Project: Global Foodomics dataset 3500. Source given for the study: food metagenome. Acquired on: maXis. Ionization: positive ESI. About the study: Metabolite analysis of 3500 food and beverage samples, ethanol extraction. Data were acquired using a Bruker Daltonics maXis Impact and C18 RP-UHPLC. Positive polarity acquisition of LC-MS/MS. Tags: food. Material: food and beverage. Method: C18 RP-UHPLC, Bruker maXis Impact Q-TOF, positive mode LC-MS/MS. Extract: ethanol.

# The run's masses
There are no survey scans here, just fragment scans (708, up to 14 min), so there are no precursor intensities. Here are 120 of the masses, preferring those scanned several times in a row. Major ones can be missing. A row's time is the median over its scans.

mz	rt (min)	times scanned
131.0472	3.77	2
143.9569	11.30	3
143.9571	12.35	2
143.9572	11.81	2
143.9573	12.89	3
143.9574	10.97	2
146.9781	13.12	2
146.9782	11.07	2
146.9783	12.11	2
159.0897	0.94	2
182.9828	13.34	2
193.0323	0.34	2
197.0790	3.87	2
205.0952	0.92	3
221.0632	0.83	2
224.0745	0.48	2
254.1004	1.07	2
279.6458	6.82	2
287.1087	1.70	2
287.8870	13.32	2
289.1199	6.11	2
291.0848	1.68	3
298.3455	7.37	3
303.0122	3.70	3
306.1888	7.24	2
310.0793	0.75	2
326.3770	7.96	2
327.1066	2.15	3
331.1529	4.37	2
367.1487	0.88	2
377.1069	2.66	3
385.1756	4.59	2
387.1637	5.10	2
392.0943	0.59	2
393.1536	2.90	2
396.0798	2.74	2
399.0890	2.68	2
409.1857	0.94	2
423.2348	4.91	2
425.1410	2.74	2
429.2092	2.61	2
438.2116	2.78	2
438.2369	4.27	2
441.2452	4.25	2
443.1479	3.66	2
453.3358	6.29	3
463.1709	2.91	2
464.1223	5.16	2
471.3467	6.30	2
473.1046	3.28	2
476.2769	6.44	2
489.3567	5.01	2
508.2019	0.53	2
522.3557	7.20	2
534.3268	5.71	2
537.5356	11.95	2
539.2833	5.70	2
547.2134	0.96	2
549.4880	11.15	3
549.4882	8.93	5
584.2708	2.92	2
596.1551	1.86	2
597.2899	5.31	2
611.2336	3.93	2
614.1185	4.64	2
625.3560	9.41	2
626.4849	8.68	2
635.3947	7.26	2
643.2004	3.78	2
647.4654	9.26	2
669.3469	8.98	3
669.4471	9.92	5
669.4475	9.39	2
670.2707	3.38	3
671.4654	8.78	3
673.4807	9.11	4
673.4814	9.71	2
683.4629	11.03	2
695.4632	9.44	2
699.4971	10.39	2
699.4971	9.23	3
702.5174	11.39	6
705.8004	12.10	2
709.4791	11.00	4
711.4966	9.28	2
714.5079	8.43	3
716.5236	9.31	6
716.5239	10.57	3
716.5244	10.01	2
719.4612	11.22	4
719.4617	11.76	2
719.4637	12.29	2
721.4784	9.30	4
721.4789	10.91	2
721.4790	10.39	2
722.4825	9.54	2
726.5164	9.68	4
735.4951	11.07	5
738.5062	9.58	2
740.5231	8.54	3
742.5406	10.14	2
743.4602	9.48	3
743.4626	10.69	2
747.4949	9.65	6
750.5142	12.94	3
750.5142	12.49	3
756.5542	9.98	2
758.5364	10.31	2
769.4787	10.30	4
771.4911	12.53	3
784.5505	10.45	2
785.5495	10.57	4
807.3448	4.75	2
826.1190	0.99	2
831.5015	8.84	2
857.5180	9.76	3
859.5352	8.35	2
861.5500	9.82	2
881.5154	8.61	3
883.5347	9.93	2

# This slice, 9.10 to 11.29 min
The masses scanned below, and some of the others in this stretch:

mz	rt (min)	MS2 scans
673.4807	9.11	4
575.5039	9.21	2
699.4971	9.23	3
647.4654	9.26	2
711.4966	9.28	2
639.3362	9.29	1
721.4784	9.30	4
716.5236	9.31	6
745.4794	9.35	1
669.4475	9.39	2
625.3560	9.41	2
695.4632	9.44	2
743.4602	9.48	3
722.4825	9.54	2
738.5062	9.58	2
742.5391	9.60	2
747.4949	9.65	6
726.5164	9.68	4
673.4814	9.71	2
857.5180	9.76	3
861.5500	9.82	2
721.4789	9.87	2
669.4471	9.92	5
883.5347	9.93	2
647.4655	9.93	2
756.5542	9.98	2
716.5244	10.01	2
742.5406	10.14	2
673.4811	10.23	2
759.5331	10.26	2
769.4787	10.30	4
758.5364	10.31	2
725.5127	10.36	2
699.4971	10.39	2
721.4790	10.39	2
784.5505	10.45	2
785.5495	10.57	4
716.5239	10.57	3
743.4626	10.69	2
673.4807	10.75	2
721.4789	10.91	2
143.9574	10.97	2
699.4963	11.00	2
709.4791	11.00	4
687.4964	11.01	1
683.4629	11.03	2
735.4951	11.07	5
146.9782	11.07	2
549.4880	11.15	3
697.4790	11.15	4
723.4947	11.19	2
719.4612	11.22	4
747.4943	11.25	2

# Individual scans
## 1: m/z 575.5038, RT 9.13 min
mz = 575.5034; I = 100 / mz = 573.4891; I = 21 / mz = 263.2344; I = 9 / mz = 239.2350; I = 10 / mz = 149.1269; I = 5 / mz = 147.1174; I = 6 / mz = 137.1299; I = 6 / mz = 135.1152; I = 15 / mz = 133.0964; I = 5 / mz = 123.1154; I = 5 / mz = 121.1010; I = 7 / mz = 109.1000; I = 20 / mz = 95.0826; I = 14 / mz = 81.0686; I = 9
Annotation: Best ion formula, uncertain: C37H67O4+. Estimated probability 0.56.
Peak assignments:
- 81.0686 C6H9+
- 95.0826 C7H11+
- 109.1000 C8H13+
- 121.1010 C9H13+
- 123.1154 C9H15+
- 135.1152 C10H15+
- 137.1299 C10H17+
- 239.2350 C16H31O+
- 263.2344 C18H31O+
- 575.5034 C37H67O4+ (precursor)

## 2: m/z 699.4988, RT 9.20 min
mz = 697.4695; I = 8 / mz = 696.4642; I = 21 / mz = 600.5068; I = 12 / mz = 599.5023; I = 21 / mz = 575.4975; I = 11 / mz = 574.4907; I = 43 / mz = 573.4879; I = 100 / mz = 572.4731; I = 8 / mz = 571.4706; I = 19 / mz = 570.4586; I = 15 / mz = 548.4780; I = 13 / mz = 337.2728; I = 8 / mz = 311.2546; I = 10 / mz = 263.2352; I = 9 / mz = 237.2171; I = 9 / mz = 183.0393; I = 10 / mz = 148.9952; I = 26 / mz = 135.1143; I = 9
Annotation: Best ion formula, uncertain: C39H72O8P+.

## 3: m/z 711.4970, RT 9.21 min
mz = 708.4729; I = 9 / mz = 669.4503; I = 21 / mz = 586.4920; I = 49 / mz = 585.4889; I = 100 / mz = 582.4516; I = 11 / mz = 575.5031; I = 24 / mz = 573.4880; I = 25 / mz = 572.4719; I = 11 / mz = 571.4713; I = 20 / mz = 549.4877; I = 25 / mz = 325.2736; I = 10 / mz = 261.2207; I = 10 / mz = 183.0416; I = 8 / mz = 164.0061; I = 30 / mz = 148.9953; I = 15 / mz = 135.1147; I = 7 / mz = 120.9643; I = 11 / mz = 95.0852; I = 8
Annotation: Best ion formula, uncertain: C40H72O8P+. This scan alone may not settle the call.

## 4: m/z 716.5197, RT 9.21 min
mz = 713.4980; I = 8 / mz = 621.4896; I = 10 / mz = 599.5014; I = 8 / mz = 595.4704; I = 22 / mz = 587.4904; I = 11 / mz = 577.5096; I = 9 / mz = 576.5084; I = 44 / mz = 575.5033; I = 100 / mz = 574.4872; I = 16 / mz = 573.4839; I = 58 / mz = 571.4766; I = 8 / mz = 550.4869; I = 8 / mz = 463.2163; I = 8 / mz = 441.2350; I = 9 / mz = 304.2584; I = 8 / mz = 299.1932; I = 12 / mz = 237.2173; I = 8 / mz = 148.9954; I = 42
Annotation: Composition C39H75NO8P+; not identified further. This scan alone may not settle the call.

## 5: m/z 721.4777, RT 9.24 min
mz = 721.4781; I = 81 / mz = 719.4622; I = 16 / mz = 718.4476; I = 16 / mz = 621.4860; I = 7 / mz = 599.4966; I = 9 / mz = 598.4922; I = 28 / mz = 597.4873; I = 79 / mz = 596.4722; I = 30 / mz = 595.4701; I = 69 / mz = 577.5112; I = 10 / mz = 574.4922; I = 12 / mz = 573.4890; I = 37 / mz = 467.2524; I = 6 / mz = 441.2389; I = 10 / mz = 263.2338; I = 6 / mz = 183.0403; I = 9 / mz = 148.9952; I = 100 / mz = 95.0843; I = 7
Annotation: [M+Na]+ of C39H71O8P; probably CCC=CCC=CCC=CCCCCCCCC(=O)OC(COC(=O)CCCCCCCCCCCCCCC)COP(=O)(O)OCC or a near isomer.

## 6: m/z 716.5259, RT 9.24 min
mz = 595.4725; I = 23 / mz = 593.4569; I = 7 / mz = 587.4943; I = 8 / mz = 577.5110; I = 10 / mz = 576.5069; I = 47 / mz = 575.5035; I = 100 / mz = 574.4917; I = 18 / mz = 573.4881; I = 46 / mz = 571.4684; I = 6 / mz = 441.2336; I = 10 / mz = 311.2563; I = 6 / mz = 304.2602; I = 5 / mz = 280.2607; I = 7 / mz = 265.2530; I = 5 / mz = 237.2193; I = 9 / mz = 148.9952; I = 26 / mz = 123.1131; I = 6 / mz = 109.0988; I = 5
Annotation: Composition C39H75NO8P+; not identified further. This scan alone may not settle the call.

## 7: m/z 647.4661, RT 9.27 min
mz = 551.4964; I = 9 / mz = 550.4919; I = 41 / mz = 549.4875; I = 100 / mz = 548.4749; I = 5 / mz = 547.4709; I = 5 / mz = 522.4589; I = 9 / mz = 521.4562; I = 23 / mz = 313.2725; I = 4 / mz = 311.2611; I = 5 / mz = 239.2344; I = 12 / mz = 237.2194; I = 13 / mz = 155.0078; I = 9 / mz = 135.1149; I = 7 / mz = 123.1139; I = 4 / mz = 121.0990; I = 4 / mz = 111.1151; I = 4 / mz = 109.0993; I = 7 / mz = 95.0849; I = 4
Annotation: Ion C35H68O8P+, likely [M+H]+ of C35H67O8P; structure open. Estimated probability 0.90. Class: Glycerophospholipids.
Peak assignments:
- 95.0849 C7H11+
- 109.0993 C8H13+
- 121.0990 C9H13+
- 135.1149 C10H15+
- 155.0078 C3H8O5P+
- 237.2194 C16H29O+
- 239.2344 C16H31O+
- 313.2725 C19H37O3+
- 521.4562 C33H61O4+
- 547.4709 C35H63O4+
- 549.4875 C35H65O4+ (H3PO4 lost)

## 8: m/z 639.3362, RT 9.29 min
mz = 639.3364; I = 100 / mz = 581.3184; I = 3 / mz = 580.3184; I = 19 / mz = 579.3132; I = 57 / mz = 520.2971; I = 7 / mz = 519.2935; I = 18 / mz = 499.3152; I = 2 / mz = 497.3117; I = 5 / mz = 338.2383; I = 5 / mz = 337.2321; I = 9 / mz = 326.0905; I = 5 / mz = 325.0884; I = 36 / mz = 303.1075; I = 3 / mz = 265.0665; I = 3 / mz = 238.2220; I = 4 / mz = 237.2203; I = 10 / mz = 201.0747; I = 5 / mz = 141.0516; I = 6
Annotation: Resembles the [M+Na]+ spectrum of PEFA - D-mannitol-2,3,6-triacetate-3-(acetyloxy)-hexadecanoate (CCCCCCCCCCCCCC(CC(=O)OCC(OC(C)=O)C(OC(C)=O)C(O)C(O)COC(C)=O)OC(C)=O, m/z 627.3351); the precursor differs by +C. Formula C31H52O12, [M+Na]+. The formula is firmer than the structure.
Peak assignments:
- 201.0747 C9H13O5+
- 237.2203 C16H29O+
- 519.2935 C29H43O8+

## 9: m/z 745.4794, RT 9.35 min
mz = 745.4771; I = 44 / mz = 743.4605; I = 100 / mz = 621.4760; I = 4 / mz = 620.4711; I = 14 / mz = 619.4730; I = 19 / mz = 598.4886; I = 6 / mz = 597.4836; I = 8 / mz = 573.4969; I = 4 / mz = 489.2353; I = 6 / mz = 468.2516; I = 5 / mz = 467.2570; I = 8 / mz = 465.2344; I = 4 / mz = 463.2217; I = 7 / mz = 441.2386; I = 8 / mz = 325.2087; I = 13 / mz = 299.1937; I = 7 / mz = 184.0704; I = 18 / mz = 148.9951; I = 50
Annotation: Best ion formula, uncertain: C41H71NaO8P+. This scan alone may not settle the call.

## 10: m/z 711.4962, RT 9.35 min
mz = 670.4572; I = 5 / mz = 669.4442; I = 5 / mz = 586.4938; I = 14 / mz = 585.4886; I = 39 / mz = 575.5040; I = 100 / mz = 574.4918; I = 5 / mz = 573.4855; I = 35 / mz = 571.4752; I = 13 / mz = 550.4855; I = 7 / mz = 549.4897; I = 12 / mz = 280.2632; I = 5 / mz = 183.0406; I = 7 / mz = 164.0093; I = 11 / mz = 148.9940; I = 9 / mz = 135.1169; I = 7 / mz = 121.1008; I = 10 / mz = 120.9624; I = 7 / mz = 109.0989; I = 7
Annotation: Best ion formula, uncertain: C40H72O8P+. This scan alone may not settle the call.

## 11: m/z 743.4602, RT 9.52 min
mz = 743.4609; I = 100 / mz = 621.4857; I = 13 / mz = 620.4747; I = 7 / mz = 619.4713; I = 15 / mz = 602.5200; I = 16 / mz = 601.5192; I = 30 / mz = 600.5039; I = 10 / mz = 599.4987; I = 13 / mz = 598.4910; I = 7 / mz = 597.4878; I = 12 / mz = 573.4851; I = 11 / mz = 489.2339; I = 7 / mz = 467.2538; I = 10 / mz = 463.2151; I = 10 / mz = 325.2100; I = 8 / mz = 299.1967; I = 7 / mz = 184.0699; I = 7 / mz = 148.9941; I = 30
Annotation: Ion C41H69NaO8P+, likely [M+Na]+ of C41H69O8P; structure open. Estimated probability 0.91. Class: Glycerophospholipids. This scan alone may not settle the call.
Possible structures for C41H69O8P [M+Na]+ (probability):
- 0.46 CCC=CCC=CCC=CCCCCCCCC(=O)OCC(COP(=O)(O)OCC)OC(=O)CCCCCCCC=CCC=CCC=CCC
- 0.10 CCC=CCC=CCC=CCCCCCCCCCC(=O)OC(COC(=O)CCCCCC=CCC=CCC=CCC)COP(=O)(O)OCC
- 0.44 none of these
Peak assignments:
- 148.9941 C2H7NaO4P+
- 597.4878 C39H65O4+
- 601.5192 C39H69O4+
- 621.4857 C39H66NaO4+
- 743.4609 C41H69NaO8P+ (precursor)

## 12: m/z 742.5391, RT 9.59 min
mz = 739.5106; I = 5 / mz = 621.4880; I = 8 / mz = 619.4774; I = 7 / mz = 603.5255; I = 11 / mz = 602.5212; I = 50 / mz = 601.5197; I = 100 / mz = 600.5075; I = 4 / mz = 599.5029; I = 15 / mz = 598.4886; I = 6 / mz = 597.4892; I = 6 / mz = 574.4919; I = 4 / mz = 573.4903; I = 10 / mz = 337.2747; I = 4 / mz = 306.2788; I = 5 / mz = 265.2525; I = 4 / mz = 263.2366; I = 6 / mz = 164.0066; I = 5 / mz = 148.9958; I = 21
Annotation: Level 3: PE 36:3 | C41H76NO8P | [M+H]+. Only the total of carbons and double bonds is known.
Peak assignments:
- 263.2366 C18H31O+
- 265.2525 C18H33O+
- 306.2788 C20H36NO+
- 573.4903 C34H70O4P+
- 598.4886 C35H69NO4P+
- 602.5212 C35H73NO4P+
- 619.4774 C38H68O4P+

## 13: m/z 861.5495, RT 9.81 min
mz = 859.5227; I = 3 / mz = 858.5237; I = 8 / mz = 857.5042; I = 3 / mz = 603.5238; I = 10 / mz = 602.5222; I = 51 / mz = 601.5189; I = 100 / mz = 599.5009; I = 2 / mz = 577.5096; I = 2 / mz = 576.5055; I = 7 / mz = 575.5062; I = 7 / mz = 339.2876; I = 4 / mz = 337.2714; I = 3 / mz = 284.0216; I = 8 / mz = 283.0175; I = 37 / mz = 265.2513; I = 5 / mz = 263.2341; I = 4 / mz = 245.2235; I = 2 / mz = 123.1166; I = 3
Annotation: Ion C45H82O13P+, likely [M+H]+ of C45H81O13P; structure open. Estimated probability 0.83.
Peak assignments:
- 265.2513 C18H33O+
- 339.2876 C21H39O3+
- 575.5062 C34H72O4P+

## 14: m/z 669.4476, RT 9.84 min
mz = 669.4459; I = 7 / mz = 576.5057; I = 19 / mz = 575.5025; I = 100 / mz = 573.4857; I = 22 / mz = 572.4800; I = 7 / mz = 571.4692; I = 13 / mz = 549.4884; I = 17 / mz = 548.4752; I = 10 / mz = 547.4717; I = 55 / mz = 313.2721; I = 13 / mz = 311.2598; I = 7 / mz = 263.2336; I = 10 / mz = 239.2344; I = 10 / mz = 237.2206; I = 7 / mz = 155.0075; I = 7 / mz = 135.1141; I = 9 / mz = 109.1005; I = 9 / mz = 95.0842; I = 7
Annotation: Mass differences fit H3PO4 to 571.4692. By mass alone: 109.1005 C8H13+. No confident formula. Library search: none.

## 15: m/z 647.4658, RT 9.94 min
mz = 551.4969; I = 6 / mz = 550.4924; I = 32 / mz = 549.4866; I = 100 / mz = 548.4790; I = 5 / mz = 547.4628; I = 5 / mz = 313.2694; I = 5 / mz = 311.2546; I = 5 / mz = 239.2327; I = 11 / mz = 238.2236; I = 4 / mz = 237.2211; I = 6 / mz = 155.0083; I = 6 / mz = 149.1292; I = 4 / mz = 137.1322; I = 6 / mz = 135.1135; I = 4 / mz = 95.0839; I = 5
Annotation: Ion C35H68O8P+, likely [M+H]+ of C35H67O8P; structure open. Estimated probability 0.92. Class: Glycerophospholipids.
Peak assignments:
- 95.0839 C7H11+
- 135.1135 C10H15+
- 137.1322 C10H17+
- 155.0083 C3H8O5P+
- 237.2211 C16H29O+
- 239.2327 C16H31O+
- 311.2546 C19H35O3+
- 313.2694 C19H37O3+
- 547.4628 C35H63O4+
- 549.4866 C35H65O4+ (H3PO4 lost)

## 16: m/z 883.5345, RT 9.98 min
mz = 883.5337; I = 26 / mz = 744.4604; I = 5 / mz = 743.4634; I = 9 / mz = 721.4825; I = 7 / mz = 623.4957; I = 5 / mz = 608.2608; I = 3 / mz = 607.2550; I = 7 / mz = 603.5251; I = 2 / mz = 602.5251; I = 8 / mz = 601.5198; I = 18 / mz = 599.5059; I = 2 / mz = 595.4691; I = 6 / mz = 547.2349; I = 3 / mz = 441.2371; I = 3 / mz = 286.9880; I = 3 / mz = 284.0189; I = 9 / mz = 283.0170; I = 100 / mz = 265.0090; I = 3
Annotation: Ion C45H81NaO13P+, likely [M+Na]+ of C45H81O13P; structure open. Estimated probability 0.91. Class: Glycerophospholipids.

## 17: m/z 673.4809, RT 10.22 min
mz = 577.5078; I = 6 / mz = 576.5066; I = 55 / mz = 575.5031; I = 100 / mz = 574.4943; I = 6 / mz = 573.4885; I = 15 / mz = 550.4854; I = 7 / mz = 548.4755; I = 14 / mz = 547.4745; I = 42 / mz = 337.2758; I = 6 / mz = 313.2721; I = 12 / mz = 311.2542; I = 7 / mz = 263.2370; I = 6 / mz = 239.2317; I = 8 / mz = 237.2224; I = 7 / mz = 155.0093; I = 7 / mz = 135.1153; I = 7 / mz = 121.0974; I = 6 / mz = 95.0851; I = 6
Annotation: Ion C37H70O8P+, likely [M+H]+ of C37H69O8P; structure open. Estimated probability 0.91.
Peak assignments:
- 95.0851 C7H11+
- 135.1153 C10H15+
- 239.2317 C16H31O+
- 263.2370 C18H31O+
- 311.2542 C19H35O3+
- 313.2721 C19H37O3+
- 573.4885 C34H70O4P+ (C3O4 lost)
- 575.5031 C37H67O4+ (H3PO4 lost)

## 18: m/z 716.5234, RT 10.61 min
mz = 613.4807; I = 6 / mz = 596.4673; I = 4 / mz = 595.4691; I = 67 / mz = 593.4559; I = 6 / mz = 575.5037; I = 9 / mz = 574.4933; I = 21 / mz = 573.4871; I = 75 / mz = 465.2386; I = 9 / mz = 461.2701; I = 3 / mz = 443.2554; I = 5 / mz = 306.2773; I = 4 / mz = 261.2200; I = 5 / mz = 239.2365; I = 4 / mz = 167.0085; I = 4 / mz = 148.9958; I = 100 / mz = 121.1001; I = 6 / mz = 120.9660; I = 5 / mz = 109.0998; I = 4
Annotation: Best ion formula, uncertain: C39H75NO8P+. Estimated probability 0.76.
Peak assignments:
- 120.9660 C2H2O4P+
- 121.1001 C9H13+
- 239.2365 C16H31O+
- 261.2200 C18H29O+
- 573.4871 C37H65O4+
- 595.4691 C32H68O7P+

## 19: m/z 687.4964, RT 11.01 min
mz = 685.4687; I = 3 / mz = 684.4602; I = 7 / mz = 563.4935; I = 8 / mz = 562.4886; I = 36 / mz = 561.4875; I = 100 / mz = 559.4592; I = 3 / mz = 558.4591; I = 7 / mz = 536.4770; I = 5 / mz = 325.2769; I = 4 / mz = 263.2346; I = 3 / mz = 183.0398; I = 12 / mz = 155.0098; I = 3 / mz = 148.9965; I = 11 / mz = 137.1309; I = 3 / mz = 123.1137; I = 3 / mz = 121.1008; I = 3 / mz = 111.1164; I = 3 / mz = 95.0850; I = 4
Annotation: Ion C38H72O8P+, likely [M+H]+ of C38H71O8P; structure open. Estimated probability 0.94. Class: Glycerophospholipids.
Peak assignments:
- 148.9965 C4H6O4P+
- 183.0398 C5H12O5P+

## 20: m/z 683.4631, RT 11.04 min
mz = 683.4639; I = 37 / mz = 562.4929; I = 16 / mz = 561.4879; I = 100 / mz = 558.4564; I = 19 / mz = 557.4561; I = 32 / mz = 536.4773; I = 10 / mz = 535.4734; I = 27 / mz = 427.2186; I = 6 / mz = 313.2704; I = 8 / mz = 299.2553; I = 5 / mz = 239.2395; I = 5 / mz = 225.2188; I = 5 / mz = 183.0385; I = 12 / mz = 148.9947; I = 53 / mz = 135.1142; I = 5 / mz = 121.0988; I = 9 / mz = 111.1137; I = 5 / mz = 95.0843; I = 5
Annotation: Best ion formula, uncertain: C38H68O8P+. Estimated probability 0.56.
Peak assignments:
- 95.0843 C7H11+
- 111.1137 C8H15+
- 121.0988 C9H13+
- 135.1142 C10H15+
- 183.0385 C5H12O5P+
- 225.2188 C15H29O+
- 299.2553 C18H35O3+
- 313.2704 C19H37O3+
- 427.2186 C22H36O6P+
- 557.4561 C36H61O4+
- 561.4879 C36H65O4+
- 683.4639 C38H68O8P+ (precursor)

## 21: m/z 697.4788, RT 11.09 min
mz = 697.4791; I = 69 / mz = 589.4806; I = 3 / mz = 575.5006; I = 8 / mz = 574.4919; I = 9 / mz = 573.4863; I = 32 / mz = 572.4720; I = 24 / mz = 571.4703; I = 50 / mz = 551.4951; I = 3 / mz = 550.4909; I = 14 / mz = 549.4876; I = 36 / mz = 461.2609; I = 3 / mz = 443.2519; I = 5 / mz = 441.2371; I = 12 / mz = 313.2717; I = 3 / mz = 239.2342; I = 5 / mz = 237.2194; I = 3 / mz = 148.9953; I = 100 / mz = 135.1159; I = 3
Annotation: CCCCCCC=CCCCCCCCC(=O)OC(COC(=O)CCCCCCCCCCCCCCC)COP(=O)(O)OCC or a close isomer (C37H71O8P, [M+Na]+). Estimated probability 0.92. Class: Glycerophospholipids.
Possible structures for C37H71O8P [M+Na]+ (probability):
- 0.24 CCCCCCC=CCCCCCCCC(=O)OC(COC(=O)CCCCCCCCCCCCCCC)COP(=O)(O)OCC
- 0.06 CCCCCCCCC=CCCCCCCCC(=O)OC(COC(=O)CCCCCCCCCCCCC)COP(=O)(O)OCC
- 0.05 CCCCC=CCCCCCCCC(=O)OC(COC(=O)CCCCCCCCCCCCCCCCC)COP(=O)(O)OCC
- 0.03 CCCCCC=CCCCCCCCC(=O)OC(COC(=O)CCCCCCCCCCCCCCCC)COP(=O)(O)OCC
- 0.62 none of these
Peak assignments:
- 148.9953 C2H7NaO4P+
- 239.2342 C16H31O+
- 549.4876 C35H65O4+
- 575.5006 C35H68NaO4+

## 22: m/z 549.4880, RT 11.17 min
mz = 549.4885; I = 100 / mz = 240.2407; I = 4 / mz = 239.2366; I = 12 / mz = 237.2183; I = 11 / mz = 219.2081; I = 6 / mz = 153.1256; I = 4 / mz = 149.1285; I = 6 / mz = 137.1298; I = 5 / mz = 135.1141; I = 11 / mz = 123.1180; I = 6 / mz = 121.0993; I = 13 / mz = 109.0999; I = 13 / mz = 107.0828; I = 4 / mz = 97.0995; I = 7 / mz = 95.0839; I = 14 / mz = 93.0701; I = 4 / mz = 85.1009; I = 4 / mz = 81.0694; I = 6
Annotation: Composition C35H65O4+; not identified further. Estimated probability 1.00. Class: Glycerolipids.
Peak assignments:
- 81.0694 C6H9+
- 85.1009 C6H13+
- 93.0701 C7H9+
- 95.0839 C7H11+
- 97.0995 C7H13+
- 107.0828 C8H11+
- 109.0999 C8H13+
- 121.0993 C9H13+
- 135.1141 C10H15+
- 137.1298 C10H17+
- 153.1256 C10H17O+
- 219.2081 C16H27+
- 237.2183 C16H29O+
- 239.2366 C16H31O+

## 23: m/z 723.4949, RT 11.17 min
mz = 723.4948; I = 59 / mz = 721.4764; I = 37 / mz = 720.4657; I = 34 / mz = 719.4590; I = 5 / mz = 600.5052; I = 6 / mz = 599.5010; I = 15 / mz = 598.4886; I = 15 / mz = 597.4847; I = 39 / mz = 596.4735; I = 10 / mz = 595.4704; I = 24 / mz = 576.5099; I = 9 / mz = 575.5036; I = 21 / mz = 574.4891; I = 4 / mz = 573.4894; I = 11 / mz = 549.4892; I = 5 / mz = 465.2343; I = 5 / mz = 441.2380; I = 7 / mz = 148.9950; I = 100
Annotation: Composition C41H72O8P+; not identified further. This scan alone may not settle the call.

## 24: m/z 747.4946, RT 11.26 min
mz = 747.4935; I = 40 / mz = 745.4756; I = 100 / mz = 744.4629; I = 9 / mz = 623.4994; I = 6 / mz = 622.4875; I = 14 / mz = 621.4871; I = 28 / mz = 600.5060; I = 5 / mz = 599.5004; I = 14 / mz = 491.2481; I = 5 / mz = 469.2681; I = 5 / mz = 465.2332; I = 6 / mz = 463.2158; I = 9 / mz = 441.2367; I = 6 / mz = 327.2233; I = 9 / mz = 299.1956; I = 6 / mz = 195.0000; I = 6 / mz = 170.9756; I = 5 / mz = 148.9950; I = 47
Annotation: Composition C41H73NaO8P+; not identified further.

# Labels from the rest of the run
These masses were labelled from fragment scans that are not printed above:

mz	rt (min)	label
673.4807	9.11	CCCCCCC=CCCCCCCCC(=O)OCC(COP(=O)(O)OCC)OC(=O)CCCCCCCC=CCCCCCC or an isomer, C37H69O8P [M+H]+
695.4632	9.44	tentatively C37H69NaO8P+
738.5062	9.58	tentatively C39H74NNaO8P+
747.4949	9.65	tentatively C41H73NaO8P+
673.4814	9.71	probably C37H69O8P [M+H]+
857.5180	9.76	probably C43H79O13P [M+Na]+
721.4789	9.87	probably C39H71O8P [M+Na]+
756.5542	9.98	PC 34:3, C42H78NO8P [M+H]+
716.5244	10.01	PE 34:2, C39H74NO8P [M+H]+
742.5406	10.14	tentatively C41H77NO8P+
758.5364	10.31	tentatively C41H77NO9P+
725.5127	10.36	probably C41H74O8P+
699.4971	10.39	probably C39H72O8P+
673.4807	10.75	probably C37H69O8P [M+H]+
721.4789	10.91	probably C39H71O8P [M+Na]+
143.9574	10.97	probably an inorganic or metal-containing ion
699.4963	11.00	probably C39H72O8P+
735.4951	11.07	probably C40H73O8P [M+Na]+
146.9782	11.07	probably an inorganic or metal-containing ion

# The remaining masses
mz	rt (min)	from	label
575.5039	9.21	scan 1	tentatively C37H67O4+
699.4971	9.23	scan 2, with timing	probably [M+H]+ of the molecule that gives 721.4784 (C39H71O8P)
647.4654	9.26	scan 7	probably C35H67O8P [M+H]+
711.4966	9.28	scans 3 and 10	tentatively C40H72O8P+
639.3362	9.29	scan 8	probably C31H52O12 [M+Na]+
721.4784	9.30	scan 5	likely CCC=CCC=CCC=CCCCCCCCC(=O)OC(COC(=O)CCCCCCCCCCCCCCC)COP(=O)(O)OCC or an isomer, C39H71O8P [M+Na]+
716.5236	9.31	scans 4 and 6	probably C39H75NO8P+
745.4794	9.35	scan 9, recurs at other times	tentatively C41H71NaO8P+ (perhaps background, or a peak's tail)
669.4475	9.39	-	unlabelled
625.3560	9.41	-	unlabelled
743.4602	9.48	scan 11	probably C41H69O8P [M+Na]+
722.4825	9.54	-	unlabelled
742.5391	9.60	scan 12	PE 36:3, C41H76NO8P [M+H]+
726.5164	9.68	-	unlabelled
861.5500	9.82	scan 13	probably C45H81O13P [M+H]+
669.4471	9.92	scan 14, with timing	probably [M+Na]+ of the molecule that gives 647.4655 (C35H67O8P)
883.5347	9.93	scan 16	probably C45H81O13P [M+Na]+
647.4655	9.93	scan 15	probably C35H67O8P [M+H]+
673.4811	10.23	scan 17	probably C37H69O8P [M+H]+
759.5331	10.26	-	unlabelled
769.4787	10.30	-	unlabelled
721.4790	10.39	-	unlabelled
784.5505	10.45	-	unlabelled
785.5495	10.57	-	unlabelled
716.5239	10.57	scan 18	tentatively C39H75NO8P+
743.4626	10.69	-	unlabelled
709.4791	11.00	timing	probably [M+Na]+ of the molecule that gives 687.4964 (C38H71O8P)
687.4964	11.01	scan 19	probably C38H71O8P [M+H]+
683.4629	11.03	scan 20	tentatively C38H68O8P+
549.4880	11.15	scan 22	C35H65O4+
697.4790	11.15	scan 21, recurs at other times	CCCCCCC=CCCCCCCCC(=O)OC(COC(=O)CCCCCCCCCCCCCCC)COP(=O)(O)OCC or an isomer, C37H71O8P [M+Na]+ (perhaps background, or a peak's tail)
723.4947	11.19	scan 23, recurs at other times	probably C41H72O8P+ (perhaps background, or a peak's tail)
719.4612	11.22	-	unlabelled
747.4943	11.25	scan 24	probably C41H73NaO8P+

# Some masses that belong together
- At 9.30 min, 2 masses probably come from one molecule, likely CCC=CCC=CCC=CCCCCCCCC(=O)OC(COC(=O)CCCCCCCCCCCCCCC)COP(=O)(O)OCC or an isomer (C39H71O8P): 721.4784 [M+Na]+ and 699.4971 [M+H]+.
- At 9.93 min, 2 masses probably come from one molecule, C35H67O8P: 647.4655 [M+H]+ and 669.4471 [M+Na]+.
- At 11.01 min, 2 masses probably come from one molecule, C38H71O8P: 687.4964 [M+H]+ and 709.4791 [M+Na]+.